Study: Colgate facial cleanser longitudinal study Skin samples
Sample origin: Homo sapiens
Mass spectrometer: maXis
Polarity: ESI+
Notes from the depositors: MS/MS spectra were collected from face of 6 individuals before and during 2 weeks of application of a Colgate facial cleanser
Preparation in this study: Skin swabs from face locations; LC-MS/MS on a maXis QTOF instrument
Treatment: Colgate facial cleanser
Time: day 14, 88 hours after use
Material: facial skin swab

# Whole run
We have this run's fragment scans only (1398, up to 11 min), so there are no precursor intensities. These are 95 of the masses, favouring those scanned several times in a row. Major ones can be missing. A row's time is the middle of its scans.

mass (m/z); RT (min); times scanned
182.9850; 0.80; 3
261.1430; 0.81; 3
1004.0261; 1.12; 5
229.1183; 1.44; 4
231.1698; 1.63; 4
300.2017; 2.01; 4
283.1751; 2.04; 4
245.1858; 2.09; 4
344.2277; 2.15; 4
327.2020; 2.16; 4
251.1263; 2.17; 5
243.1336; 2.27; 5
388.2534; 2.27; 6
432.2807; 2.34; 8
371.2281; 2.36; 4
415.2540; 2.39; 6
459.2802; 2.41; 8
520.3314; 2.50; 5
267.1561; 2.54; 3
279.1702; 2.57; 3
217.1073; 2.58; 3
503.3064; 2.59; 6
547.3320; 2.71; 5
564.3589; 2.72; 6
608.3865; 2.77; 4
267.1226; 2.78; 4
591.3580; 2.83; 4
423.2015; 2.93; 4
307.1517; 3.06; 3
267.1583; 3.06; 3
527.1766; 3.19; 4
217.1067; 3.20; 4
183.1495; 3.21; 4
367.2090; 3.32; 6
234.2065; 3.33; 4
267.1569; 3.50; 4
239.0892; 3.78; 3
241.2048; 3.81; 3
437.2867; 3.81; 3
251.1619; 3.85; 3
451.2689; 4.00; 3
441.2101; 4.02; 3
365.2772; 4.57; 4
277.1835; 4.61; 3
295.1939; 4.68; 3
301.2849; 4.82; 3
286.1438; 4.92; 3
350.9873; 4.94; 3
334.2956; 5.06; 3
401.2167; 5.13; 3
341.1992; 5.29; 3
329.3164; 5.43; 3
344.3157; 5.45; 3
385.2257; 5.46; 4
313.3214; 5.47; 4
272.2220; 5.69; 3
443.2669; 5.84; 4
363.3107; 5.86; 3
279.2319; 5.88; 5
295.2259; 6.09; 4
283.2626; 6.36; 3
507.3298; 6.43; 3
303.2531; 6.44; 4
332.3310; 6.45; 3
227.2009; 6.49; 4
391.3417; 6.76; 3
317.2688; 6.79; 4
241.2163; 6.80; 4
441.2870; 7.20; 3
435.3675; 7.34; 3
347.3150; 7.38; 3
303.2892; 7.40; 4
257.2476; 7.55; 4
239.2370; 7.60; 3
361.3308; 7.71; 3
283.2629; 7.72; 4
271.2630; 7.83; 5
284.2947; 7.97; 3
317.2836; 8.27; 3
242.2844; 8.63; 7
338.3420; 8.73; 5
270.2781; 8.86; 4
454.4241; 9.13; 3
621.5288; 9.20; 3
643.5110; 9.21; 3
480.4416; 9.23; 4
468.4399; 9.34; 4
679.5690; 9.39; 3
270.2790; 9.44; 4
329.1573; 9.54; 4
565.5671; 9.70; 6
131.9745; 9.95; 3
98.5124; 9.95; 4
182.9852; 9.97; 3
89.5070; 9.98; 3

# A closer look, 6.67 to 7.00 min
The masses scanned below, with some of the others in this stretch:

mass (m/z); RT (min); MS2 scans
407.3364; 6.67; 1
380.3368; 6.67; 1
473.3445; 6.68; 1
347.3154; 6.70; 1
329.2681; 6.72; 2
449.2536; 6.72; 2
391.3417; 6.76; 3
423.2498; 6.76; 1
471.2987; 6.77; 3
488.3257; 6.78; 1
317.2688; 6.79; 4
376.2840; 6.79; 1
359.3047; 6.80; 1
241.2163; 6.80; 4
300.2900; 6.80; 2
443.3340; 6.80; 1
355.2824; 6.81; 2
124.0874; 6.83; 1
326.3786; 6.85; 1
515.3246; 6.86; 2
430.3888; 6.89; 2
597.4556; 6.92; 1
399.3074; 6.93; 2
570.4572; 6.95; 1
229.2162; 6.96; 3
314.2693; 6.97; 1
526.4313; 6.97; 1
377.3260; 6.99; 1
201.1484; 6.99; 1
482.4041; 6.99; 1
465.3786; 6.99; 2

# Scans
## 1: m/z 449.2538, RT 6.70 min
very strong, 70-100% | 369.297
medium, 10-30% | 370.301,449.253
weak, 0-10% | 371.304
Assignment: [M+Na]+ of C20H42O7S; probably 2-[2-(2-tetradecoxyethoxy)ethoxy]ethyl hydrogen sulfate, CCCCCCCCCCCCCCOCCOCCOCCOS(=O)(=O)O or a near isomer. Class: Organic sulfuric acids and derivatives.
Peaks:
  369.297 C20H42NaO4+
  449.253 precursor

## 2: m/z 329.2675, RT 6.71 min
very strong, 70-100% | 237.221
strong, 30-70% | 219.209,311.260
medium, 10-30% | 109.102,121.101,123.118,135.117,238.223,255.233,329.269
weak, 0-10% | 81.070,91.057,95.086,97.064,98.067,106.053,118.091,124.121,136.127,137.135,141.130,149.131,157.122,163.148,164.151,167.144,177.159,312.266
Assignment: Probably MG 16:1, C19H36O4, as [M+H]+.
Peaks:
  81.070 C6H9+
  95.086 C7H11+
  97.064 C6H9O+
  109.102 C8H13+
  121.101 C9H13+
  123.118 C9H15+
  135.117 C10H15+
  163.148 C12H19+
  167.144 C11H19O+
  237.221 C16H29O+
  255.233 C16H31O2+
  311.260 C19H35O3+
  329.269 precursor

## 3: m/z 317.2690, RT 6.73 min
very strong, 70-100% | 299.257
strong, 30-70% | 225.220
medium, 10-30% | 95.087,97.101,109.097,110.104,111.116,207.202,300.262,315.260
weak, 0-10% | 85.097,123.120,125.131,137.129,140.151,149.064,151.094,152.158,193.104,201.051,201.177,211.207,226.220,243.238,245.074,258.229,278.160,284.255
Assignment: Tentatively the lipid MG 15:0 (C18H36O4, [M+H]+). A better scan would help confirm this.
Peaks:
  97.101 C7H13+
  111.116 C8H15+
  211.207 C14H27O+
  225.220 C15H29O+
  299.257 C18H35O3+

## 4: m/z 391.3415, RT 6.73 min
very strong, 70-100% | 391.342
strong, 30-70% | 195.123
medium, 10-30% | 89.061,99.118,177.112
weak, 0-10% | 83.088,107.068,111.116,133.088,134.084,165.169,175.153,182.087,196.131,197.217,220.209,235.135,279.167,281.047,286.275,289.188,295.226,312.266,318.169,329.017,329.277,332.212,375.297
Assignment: Best ion formula, uncertain: C22H47O5+.
Structure candidates for C22H46O5 [M+H]+, most likely first:
  2-[2-[2-(2-tetradecoxyethoxy)ethoxy]ethoxy]ethanol, CCCCCCCCCCCCCCOCCOCCOCCOCCO (0.38)
  2-[2-[2-(2-tetradecan-6-yloxyethoxy)ethoxy]ethoxy]ethanol, CCCCCCCCC(CCCCC)OCCOCCOCCOCCO (0.04)
  not listed (0.58)
Peaks:
  99.118 C7H15+
  111.116 C8H15+
  195.123 C8H19O5+
  391.342 precursor

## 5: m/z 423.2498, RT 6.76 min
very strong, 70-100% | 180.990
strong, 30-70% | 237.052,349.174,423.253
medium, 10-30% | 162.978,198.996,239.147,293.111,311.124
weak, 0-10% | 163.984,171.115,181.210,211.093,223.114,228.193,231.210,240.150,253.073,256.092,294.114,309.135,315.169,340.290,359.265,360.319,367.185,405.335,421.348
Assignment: Likely formula C20H39O7P ([M+H]+, ion C20H40O7P+). A better scan would help confirm this.
Structure candidates for C20H39O7P [M+H]+, most likely first:
  dibutyl 2-dibutoxyphosphorylbutanedioate, CCCCOC(=O)CC(C(=O)OCCCC)P(=O)(OCCCC)OCCCC (0.27)
  (1,4-dioctoxy-1,4-dioxobutan-2-yl)phosphonic acid, CCCCCCCCOC(=O)CC(C(=O)OCCCCCCCC)P(=O)(O)O (0.05)
  not listed (0.68)
Peaks:
  162.978 C4H4O5P+
  180.990 C4H6O6P+
  231.210 C17H27+
  237.052 C8H14O6P+
  311.124 C12H24O7P+
  423.253 precursor

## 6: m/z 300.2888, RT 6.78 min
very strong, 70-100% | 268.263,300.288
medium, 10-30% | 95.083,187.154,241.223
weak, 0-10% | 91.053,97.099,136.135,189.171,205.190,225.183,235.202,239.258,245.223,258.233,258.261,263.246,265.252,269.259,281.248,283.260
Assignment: Likely formula C18H37NO2 ([M+H]+, ion C18H38NO2+).
Structure candidates for C18H37NO2 [M+H]+, most likely first:
  methyl 11-(hexylamino)undecanoate, CCCCCCNCCCCCCCCCCC(=O)OC (0.13)
  N-(3-methoxypropyl)tetradecanamide, CCCCCCCCCCCCCC(=O)NCCCOC (0.04)
  methyl 8-(nonylamino)octanoate, CCCCCCCCCNCCCCCCCC(=O)OC (0.03)
  not listed (0.80)
Peaks:
  91.053 C7H7+
  265.252 C18H33O+
  268.263 C17H34NO+
  300.288 precursor

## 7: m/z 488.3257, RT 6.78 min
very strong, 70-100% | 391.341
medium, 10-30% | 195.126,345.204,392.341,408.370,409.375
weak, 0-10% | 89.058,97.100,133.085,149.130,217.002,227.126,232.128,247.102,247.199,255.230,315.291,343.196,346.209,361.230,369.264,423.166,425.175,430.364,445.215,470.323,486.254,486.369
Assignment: Tentatively CCCCCCCCCCCCCCOCCOCCOCCOCCOS(=O)(=O)O or a related isomer (C22H46O8S, [M+NH4]+). Class: Organic sulfuric acids and derivatives. A better scan would help confirm this.
Peaks:
  97.100 C7H13+
  133.085 C6H13O3+
  217.002 C4H9O8S+
  227.126 C12H19O4+
  247.102 C11H19O4S+
  255.230 C16H31O2+
  315.291 C19H39O3+
  369.264 C21H37O5+
  391.341 C22H47O5+

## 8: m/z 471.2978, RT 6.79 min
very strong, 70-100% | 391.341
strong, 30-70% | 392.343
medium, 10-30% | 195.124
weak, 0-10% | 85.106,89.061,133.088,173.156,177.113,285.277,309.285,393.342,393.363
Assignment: Appears at about the same time as scan 7, and together they fit one molecule, C22H46O8S, as [M+NH4]+ there and [M+H]+ here. So this ion is probably C22H47O8S+.
Peaks:
  89.061 C4H9O2+
  177.113 C8H17O4+
  195.124 C8H19O5+
  391.341 C22H47O5+

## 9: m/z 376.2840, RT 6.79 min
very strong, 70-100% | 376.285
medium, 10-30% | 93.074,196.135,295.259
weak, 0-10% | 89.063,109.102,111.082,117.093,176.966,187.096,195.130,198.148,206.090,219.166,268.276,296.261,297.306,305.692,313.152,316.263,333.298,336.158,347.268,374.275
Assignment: Best ion formula, uncertain: C23H38NO3+. A better scan would help confirm this.

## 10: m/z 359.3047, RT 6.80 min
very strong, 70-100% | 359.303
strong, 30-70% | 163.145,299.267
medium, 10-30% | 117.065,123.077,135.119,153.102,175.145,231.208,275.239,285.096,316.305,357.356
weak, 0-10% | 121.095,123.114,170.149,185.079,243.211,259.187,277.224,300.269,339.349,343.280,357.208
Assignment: Best ion formula, uncertain: C23H39N2O+. A better scan would help confirm this. Much of the strong signal is not assigned to this ion.

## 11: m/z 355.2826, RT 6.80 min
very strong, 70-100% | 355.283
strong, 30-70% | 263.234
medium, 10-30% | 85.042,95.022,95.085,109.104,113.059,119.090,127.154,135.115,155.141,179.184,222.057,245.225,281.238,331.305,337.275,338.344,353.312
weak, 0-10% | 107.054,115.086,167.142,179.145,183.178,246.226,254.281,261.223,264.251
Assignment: Ion formula C21H39O4+; adduct and structure open. Much of the strong signal is not assigned to this ion.

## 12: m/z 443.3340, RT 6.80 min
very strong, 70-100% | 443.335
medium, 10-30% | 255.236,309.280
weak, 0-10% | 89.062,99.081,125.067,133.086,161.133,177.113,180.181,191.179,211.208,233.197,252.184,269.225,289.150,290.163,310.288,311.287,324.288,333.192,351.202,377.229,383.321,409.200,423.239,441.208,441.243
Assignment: Best ion formula, uncertain: C23H48NaO6+. Another ion of the same compound would help confirm this.
Peaks:
  99.081 C6H11O+
  161.133 C12H17+
  191.179 C14H23+
  211.208 C14H27O+
  309.280 C20H37O2+
  443.335 precursor

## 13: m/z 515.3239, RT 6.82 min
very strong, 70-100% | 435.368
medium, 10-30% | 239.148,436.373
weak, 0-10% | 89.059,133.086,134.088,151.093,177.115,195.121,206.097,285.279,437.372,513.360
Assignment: Tentatively CCCCCCCCCCCCCCOCCOCCOCCOCCOCCOS(=O)(=O)O or a related isomer (C24H50O9S, [M+H]+). Class: Organic sulfuric acids and derivatives.
Peaks:
  133.086 C6H13O3+
  435.368 C24H51O6+

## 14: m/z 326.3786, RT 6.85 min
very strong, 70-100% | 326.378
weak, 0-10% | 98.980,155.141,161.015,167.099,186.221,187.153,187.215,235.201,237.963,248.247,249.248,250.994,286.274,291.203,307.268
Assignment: Best ion formula, uncertain: C22H48N+. A better scan would help confirm this.

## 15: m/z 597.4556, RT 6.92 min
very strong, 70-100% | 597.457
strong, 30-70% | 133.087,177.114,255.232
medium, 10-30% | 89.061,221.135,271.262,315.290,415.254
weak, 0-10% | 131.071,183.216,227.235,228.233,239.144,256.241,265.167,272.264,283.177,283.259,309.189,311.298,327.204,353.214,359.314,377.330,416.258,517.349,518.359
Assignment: Likely formula C31H64O10 ([M+H]+, ion C31H65O10+). Class: Organooxygen compounds.
Structure candidates for C31H64O10 [M+H]+, most likely first:
  CCCCCCCCCCCCCOCCOCCOCCOCCOCCOCCOCCOCCOCCO (0.32)
  CC(C)CCCCCCCCCCOCCOCCOCCOCCOCCOCCOCCOCCOCCO (0.05)
  CCCCCCCCCCC(C)COCCOCCOCCOCCOCCOCCOCCOCCOCCO (0.04)
  not listed (0.59)
Peaks:
  89.061 C4H9O2+
  131.071 C6H11O3+
  133.087 C6H13O3+
  177.114 C8H17O4+
  239.144 C17H19O+
  255.232 C16H31O2+
  271.262 C17H35O2+
  283.177 C12H27O7+
  309.189 C14H29O7+
  315.290 C19H39O3+
  327.204 C14H31O8+
  359.314 C21H43O4+
  415.254 C18H39O10+
  597.457 precursor

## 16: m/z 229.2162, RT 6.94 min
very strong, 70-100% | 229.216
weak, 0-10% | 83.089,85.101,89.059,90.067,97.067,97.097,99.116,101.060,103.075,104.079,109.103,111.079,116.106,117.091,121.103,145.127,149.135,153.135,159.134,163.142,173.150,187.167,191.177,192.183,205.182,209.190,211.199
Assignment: Ion formula C14H29O2+; adduct and structure open. A better scan would help confirm this.

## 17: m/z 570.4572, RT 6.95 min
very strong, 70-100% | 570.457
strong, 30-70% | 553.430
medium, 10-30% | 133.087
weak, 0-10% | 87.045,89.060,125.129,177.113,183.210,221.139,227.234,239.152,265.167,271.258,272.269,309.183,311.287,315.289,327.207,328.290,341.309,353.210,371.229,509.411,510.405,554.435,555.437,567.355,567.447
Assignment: Likely formula C29H60O9 ([M+NH4]+, ion C29H64NO9+). Class: Organooxygen compounds.
Structure candidates for C29H60O9 [M+NH4]+, most likely first:
  CCCCCCCCCCCCCOCCOCCOCCOCCOCCOCCOCCOCCO (0.33)
  CC(C)CCCCCCCCCCOCCOCCOCCOCCOCCOCCOCCOCCO (0.07)
  not listed (0.60)
Peaks:
  89.060 C4H9O2+
  133.087 C6H13O3+
  177.113 C8H17O4+
  183.210 C13H27+
  221.139 C10H21O5+
  371.229 C16H35O9+
  510.405 C26H56NO8+
  553.430 C29H61O9+
  570.457 precursor

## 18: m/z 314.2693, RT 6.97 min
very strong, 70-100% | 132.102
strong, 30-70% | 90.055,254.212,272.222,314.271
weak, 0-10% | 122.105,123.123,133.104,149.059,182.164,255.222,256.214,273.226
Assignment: Likely formula C18H35NO3 ([M+H]+, ion C18H36NO3+).
Structure candidates for C18H35NO3 [M+H]+, most likely first:
  propan-2-yl 2-[dodecanoyl(methyl)amino]acetate, CCCCCCCCCCCC(=O)N(C)CC(=O)OC(C)C (0.16)
  not listed (0.84)
Peaks:
  90.055 C3H8NO2+
  132.102 C6H14NO2+
  254.212 C15H28NO2+
  272.222 C15H30NO3+
  314.271 precursor

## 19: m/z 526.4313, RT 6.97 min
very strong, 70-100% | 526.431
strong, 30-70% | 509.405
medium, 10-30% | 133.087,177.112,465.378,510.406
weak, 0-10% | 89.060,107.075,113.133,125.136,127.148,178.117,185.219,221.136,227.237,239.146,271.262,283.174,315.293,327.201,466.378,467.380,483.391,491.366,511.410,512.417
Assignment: Likely formula C27H56O8 ([M+NH4]+, ion C27H60NO8+). Class: Organooxygen compounds.
Structure candidates for C27H56O8 [M+NH4]+, most likely first:
  CCCCCCCCCCCCCOCCOCCOCCOCCOCCOCCOCCO (0.23)
  CC(C)CCCCCCCCCCOCCOCCOCCOCCOCCOCCOCCO (0.16)
  not listed (0.61)
Peaks:
  227.237 C15H31O+
  271.262 C17H35O2+
  283.174 C12H27O7+
  327.201 C14H31O8+
  465.378 C25H53O7+
  509.405 C27H57O8+
  526.431 precursor

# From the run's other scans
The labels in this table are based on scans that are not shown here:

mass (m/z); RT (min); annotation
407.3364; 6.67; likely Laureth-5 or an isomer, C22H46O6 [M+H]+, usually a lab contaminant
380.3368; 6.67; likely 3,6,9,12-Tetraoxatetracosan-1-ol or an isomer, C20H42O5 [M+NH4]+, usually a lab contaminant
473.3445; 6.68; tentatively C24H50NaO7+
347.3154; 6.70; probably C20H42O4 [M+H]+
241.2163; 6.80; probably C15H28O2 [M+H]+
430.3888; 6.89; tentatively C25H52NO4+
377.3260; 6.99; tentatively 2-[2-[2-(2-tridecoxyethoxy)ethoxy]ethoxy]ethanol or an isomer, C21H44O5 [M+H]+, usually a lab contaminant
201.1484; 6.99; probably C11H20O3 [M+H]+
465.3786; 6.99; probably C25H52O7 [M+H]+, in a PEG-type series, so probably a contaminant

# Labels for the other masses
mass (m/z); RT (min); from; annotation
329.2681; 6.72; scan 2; likely MG 16:1, C19H36O4 [M+H]+
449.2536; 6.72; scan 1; likely 2-[2-(2-tetradecoxyethoxy)ethoxy]ethyl hydrogen sulfate or an isomer, C20H42O7S [M+Na]+, usually a lab contaminant
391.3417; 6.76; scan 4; tentatively C22H47O5+
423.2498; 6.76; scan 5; probably C20H39O7P [M+H]+
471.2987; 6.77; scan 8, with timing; probably [M+H]+ of the molecule that gives 488.3257 (tentatively CCCCCCCCCCCCCCOCCOCCOCCOCCOS(=O)(=O)O or an isomer), usually a lab contaminant
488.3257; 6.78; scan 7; tentatively CCCCCCCCCCCCCCOCCOCCOCCOCCOS(=O)(=O)O or an isomer, C22H46O8S [M+NH4]+, usually a lab contaminant
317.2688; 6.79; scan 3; tentatively MG 15:0, C18H36O4 [M+H]+
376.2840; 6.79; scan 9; tentatively C23H38NO3+
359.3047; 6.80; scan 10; tentatively C23H39N2O+ (the spectrum may be mixed)
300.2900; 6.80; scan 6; probably C18H37NO2 [M+H]+
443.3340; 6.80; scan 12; tentatively C23H48NaO6+
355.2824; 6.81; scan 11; probably C21H39O4+ (the spectrum may be mixed)
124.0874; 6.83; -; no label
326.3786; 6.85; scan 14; tentatively C22H48N+
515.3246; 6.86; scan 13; tentatively CCCCCCCCCCCCCCOCCOCCOCCOCCOCCOS(=O)(=O)O or an isomer, C24H50O9S [M+H]+, usually a lab contaminant
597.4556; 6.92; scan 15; probably C31H64O10 [M+H]+
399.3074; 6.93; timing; probably [M+Na]+ of the molecule that gives 377.3260 (C21H44O5), usually a lab contaminant
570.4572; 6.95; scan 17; probably C29H60O9 [M+NH4]+, in a PEG-type series, so probably a contaminant
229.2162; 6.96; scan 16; probably C14H29O2+
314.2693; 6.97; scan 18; probably C18H35NO3 [M+H]+
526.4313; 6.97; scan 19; probably C27H56O8 [M+NH4]+, in a PEG-type series, so probably a contaminant
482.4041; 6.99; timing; probably [M+NH4]+ of the molecule that gives 465.3786 (C25H52O7), in a PEG-type series, so probably a contaminant

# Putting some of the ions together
- At 6.78 min, 2 masses probably come from one molecule, tentatively CCCCCCCCCCCCCCOCCOCCOCCOCCOS(=O)(=O)O or an isomer (C22H46O8S), usually a lab contaminant: 488.3257 [M+NH4]+ and 471.2987 [M+H]+.
- At 6.99 min, 2 masses probably come from one molecule, tentatively 2-[2-[2-(2-tridecoxyethoxy)ethoxy]ethoxy]ethanol or an isomer (C21H44O5), usually a lab contaminant: 377.3260 [M+H]+ and 399.3074 [M+Na]+.
- At 6.99 min, 2 masses probably come from one molecule, C25H52O7, in a PEG-type series, so probably a contaminant: 465.3786 [M+H]+ and 482.4041 [M+NH4]+.